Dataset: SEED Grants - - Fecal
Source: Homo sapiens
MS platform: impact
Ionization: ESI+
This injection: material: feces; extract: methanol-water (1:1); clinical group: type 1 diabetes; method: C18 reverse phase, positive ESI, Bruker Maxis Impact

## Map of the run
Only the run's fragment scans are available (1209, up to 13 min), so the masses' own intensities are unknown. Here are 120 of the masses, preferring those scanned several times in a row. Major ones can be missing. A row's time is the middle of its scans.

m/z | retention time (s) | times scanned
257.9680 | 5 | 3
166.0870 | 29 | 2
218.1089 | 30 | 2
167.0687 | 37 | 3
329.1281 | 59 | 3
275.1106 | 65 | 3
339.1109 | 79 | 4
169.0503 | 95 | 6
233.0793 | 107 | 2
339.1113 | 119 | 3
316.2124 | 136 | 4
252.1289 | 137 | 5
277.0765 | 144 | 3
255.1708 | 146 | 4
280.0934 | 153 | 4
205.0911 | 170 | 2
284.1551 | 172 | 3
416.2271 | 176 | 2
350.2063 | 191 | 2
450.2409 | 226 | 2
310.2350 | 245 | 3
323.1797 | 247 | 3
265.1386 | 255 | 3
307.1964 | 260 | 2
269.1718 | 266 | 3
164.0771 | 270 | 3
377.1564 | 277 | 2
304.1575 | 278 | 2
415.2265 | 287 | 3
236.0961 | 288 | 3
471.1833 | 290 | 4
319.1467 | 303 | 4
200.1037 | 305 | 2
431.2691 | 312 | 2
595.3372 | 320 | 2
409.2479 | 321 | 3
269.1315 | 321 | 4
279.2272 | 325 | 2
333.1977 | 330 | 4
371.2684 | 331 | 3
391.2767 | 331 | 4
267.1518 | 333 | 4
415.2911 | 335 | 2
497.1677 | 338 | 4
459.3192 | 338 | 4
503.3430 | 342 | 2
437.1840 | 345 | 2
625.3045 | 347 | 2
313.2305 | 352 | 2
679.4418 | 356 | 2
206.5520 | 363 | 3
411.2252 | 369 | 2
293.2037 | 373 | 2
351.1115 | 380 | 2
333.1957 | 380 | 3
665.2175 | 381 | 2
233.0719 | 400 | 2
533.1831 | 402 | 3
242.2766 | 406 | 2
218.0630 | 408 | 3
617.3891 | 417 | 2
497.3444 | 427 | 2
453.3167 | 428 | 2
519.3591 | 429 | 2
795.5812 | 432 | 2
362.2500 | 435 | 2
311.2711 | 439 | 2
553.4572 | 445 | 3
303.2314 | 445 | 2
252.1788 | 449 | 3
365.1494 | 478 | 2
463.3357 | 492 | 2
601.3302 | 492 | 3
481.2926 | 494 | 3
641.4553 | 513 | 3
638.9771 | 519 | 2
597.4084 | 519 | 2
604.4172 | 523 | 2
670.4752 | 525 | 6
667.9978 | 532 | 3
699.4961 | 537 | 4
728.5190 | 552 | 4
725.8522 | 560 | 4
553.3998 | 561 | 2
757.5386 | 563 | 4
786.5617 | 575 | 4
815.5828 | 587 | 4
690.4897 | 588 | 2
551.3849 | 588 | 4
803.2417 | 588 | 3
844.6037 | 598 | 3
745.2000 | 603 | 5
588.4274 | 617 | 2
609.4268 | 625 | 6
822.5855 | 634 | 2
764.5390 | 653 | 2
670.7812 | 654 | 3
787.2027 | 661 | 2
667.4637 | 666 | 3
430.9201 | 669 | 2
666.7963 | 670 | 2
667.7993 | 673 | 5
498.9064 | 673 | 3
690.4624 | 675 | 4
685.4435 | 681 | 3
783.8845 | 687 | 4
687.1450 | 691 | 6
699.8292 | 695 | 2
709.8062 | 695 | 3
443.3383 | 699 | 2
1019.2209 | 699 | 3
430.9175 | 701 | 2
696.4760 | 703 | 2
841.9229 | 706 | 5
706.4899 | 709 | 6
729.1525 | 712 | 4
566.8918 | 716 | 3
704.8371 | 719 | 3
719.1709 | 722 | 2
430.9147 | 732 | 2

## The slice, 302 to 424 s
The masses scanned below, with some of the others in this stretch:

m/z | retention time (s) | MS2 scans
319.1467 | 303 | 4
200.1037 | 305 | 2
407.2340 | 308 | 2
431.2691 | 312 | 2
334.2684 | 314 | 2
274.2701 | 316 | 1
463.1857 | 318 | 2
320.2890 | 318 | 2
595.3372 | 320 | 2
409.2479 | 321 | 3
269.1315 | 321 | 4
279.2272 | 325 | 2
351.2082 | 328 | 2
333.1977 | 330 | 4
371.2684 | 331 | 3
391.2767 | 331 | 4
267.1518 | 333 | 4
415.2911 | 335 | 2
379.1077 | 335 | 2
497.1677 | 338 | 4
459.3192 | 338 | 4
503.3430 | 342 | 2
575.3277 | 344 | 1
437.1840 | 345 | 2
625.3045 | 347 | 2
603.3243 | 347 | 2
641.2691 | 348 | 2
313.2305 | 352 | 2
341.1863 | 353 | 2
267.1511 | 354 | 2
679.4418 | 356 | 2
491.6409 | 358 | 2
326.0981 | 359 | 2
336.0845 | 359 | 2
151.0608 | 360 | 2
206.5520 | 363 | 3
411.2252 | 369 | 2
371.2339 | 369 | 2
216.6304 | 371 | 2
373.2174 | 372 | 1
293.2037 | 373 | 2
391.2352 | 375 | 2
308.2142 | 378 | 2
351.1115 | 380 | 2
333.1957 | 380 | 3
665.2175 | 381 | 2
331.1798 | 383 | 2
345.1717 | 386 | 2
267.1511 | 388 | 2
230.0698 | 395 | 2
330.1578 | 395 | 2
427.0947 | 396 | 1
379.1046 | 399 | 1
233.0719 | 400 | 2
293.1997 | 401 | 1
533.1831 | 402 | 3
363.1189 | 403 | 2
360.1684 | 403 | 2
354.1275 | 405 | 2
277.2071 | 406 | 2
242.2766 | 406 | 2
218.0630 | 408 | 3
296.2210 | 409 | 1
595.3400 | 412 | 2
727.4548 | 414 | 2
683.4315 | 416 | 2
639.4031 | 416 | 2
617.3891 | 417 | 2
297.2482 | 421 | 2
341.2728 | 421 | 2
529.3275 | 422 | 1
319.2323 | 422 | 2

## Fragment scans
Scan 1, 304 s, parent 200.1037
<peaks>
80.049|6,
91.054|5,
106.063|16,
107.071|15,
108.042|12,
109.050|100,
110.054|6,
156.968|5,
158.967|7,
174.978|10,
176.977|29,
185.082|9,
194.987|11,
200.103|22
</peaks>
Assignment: Tentative composition C8H14N3O3+. A better scan would help confirm this. (p = 0.76)

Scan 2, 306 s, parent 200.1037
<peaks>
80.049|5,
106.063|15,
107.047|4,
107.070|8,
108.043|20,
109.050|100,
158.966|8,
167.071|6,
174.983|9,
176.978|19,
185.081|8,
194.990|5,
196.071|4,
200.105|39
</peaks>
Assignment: Tentative composition C8H14N3O3+. A better scan would help confirm this. (p = 0.76)

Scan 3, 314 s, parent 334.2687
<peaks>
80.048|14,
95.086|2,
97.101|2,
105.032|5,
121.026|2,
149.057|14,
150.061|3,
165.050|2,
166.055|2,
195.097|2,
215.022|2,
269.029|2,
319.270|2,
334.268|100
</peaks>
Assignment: By mass alone: 97.101 C7H13+.

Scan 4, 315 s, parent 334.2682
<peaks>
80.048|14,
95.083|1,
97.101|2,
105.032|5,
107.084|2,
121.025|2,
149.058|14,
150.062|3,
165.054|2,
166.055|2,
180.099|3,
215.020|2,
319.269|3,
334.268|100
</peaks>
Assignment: By mass alone: 97.101 C7H13+.

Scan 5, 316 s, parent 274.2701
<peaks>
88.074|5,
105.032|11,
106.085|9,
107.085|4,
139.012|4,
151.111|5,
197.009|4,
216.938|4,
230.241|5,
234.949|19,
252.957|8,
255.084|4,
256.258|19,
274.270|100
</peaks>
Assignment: Losses from the precursor: H2O to 256.258. By mass alone: 106.085 C4H12NO2+.

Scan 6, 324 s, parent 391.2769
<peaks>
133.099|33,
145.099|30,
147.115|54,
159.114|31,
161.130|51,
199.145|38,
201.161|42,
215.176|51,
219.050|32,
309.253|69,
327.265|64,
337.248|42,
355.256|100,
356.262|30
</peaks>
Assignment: Losses from the precursor: 2 H2O to 355.256, 3 H2O to 337.248. Formula candidates: C19H39N2O6+ 0.13.

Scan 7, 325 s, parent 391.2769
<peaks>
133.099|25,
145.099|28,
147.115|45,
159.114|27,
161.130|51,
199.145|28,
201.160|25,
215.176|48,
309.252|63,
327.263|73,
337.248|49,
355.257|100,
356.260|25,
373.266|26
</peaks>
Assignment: Losses from the precursor: H2O to 373.266, 2 H2O to 355.257, 3 H2O to 337.248, CH2O2 + H2O to 327.263. Formula candidates: C19H39N2O6+ 0.14.

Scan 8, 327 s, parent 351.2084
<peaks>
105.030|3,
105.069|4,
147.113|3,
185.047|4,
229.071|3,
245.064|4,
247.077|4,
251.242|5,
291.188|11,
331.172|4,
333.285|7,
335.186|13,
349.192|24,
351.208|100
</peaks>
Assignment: Losses from the precursor: C2H4O2 to 291.188.

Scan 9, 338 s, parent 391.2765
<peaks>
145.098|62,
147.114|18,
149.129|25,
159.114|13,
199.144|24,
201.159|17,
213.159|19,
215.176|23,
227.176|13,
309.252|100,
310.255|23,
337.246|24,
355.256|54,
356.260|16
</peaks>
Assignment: Losses from the precursor: 2 H2O to 355.256, 3 H2O to 337.246.

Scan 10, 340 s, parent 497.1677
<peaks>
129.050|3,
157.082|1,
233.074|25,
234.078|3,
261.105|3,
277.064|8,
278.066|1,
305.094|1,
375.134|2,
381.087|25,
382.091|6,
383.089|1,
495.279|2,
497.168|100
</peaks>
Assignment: Tentative composition C21H30NaO12+. This spectrum alone may not be enough to confirm it.

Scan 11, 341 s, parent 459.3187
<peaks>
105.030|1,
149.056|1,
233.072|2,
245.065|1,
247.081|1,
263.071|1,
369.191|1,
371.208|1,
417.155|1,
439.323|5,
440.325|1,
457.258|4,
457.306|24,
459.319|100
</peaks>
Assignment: Formula candidates: C22H43N4O6+ 0.09.

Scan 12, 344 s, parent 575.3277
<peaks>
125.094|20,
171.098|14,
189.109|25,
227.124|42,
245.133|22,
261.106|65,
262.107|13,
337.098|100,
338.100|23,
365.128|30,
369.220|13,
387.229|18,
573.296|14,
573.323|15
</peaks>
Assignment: Formula candidates: C29H48N2NaO8+ 0.20.

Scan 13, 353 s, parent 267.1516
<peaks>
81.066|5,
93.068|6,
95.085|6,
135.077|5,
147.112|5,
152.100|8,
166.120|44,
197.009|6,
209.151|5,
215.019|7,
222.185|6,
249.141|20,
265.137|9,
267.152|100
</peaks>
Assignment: Losses from the precursor: H2O to 249.141.

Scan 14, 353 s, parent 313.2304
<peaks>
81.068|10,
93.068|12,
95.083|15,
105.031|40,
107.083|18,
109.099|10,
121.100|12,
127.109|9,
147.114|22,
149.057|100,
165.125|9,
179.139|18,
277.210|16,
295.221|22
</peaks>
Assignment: Losses from the precursor: H2O to 295.221, 2 H2O to 277.210.

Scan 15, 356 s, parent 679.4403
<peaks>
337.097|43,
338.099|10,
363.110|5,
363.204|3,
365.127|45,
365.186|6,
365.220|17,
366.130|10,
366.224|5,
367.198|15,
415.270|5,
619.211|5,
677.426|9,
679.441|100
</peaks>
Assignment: Formula candidates: C38H63O10+ 0.11.

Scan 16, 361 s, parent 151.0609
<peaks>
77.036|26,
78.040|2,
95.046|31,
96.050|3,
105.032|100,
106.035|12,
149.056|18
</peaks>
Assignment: Ion C6H7N4O+, likely [M+H]+ of C6H6N4O; structure open. A better scan would help confirm this. (p = 0.84)

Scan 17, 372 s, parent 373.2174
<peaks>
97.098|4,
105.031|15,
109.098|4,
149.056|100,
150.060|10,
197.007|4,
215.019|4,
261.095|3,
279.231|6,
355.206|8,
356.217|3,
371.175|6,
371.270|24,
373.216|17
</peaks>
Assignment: Formula candidates: C18H33N2O4S+ 0.14.

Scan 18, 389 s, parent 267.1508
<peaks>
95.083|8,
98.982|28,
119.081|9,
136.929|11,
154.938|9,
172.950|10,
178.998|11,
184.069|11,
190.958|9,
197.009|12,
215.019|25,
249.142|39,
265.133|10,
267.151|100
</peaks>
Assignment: Losses from the precursor: H2O to 249.142.

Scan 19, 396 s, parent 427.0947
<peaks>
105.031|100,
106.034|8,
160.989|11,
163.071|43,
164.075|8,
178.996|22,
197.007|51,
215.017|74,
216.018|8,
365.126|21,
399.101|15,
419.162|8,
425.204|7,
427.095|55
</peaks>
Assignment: Losses from the precursor: CO to 399.101. Formula candidates: C21H19N2O6S+ 0.12.

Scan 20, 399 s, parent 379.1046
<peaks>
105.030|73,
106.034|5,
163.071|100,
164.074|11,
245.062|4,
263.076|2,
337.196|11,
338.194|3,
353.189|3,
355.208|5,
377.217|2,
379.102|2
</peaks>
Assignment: Not annotated.

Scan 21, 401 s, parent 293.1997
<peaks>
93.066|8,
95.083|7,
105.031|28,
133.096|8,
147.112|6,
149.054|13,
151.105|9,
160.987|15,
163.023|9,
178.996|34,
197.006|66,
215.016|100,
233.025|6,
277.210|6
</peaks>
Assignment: By mass alone: 147.112 C6H15N2O2+, 133.096 C5H13N2O2+.

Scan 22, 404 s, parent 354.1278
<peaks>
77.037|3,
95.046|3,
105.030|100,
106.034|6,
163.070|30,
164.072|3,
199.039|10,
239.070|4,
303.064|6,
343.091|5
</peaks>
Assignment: Formula candidates: C16H21FN3O3S+ 0.21.

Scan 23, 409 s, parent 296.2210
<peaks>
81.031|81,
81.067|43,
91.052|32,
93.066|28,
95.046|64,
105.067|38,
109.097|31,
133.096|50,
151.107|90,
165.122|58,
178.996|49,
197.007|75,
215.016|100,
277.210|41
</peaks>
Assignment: No confident match or formula.

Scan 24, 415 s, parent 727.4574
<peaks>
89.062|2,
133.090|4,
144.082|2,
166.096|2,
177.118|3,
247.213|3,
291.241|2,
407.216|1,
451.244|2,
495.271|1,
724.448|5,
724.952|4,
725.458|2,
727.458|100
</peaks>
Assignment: Tentative composition C37H68NaO12+. This ion alone may not settle the call.

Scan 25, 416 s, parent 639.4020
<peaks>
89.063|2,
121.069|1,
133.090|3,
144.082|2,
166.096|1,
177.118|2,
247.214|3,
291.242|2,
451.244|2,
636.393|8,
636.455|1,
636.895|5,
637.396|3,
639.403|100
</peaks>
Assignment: Tentative composition C33H60NaO10+. This ion alone may not settle the call.

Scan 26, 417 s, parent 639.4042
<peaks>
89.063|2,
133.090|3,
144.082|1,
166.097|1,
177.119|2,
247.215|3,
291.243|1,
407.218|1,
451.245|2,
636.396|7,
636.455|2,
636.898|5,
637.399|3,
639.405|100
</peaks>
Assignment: Tentative composition C33H60NaO10+. This ion alone may not settle the call.

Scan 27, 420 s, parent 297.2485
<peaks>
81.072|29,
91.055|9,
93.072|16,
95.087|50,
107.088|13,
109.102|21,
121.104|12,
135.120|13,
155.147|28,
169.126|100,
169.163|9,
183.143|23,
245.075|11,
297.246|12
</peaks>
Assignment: By mass alone: 95.087 C7H11+, 81.072 C6H9+.

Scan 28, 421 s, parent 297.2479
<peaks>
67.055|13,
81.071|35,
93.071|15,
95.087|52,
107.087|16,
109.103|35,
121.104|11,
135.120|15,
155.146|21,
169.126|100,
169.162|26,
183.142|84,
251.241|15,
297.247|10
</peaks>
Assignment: Losses from the precursor: CH2O2 to 251.241. By mass alone: 95.087 C7H11+, 93.071 C7H9+, 81.071 C6H9+, 67.055 C5H7+.

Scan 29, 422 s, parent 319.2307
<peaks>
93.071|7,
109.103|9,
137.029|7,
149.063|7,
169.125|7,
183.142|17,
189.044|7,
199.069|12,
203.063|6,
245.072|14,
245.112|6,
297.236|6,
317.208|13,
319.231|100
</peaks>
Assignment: Tentative composition C20H31O3+. A better scan would help confirm this.

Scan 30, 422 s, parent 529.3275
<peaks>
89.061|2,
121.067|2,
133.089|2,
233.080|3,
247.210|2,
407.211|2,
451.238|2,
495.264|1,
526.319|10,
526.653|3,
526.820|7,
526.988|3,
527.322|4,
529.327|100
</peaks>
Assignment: The ion is C26H51NaO7P+. This ion alone may not settle the call.

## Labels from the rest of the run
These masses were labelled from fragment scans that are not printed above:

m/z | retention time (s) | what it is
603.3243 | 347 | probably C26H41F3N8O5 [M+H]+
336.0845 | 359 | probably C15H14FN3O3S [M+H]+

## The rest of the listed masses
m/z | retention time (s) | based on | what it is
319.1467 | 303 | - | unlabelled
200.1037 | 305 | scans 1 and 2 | tentatively C8H14N3O3+
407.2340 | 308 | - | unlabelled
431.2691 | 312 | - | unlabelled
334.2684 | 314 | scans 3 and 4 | unlabelled
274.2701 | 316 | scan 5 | unlabelled
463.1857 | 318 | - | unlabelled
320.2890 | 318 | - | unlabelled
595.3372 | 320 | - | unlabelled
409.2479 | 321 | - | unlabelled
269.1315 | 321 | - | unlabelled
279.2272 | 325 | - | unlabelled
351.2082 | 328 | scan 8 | unlabelled
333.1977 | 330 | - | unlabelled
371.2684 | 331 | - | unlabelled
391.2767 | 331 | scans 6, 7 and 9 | unlabelled
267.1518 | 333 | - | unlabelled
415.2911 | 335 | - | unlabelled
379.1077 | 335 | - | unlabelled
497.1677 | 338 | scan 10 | tentatively C21H30NaO12+
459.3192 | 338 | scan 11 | unlabelled
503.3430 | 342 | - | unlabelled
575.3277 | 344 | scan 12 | unlabelled
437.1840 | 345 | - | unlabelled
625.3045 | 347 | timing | probably [M+Na]+ of the molecule that gives 603.3243 (C26H41F3N8O5)
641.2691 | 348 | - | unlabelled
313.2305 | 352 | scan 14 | unlabelled
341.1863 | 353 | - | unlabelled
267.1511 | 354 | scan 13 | unlabelled
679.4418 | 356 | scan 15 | unlabelled
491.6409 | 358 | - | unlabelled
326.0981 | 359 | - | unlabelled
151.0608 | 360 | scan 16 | probably C6H6N4O [M+H]+
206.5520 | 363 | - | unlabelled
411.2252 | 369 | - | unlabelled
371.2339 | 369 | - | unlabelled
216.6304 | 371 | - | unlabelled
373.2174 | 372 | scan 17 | unlabelled
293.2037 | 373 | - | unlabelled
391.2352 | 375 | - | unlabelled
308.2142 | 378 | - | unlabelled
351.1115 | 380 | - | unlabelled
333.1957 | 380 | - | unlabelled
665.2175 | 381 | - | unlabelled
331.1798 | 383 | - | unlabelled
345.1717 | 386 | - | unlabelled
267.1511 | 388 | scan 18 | unlabelled
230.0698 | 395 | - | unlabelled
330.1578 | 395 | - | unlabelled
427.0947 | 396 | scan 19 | unlabelled
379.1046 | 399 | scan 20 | unlabelled
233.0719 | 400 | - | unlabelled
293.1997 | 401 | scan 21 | unlabelled
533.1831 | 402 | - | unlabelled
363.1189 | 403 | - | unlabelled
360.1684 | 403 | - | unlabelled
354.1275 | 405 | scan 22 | unlabelled
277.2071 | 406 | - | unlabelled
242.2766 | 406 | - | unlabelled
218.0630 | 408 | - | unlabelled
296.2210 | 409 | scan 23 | unlabelled
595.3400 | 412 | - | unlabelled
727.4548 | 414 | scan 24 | tentatively C37H68NaO12+, in a PEG-type series, so probably a contaminant
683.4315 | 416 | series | probably a PEG-type polymer or detergent, one of a series with steps of C2H4O
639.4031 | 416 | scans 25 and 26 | tentatively C33H60NaO10+
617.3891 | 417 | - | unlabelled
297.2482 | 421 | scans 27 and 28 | unlabelled
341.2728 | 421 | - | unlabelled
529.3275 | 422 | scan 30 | probably C26H51NaO7P+
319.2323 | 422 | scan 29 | tentatively C20H31O3+

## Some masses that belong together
- At 347 s, 2 masses probably come from one molecule, C26H41F3N8O5: 603.3243 [M+H]+ and 625.3045 [M+Na]+.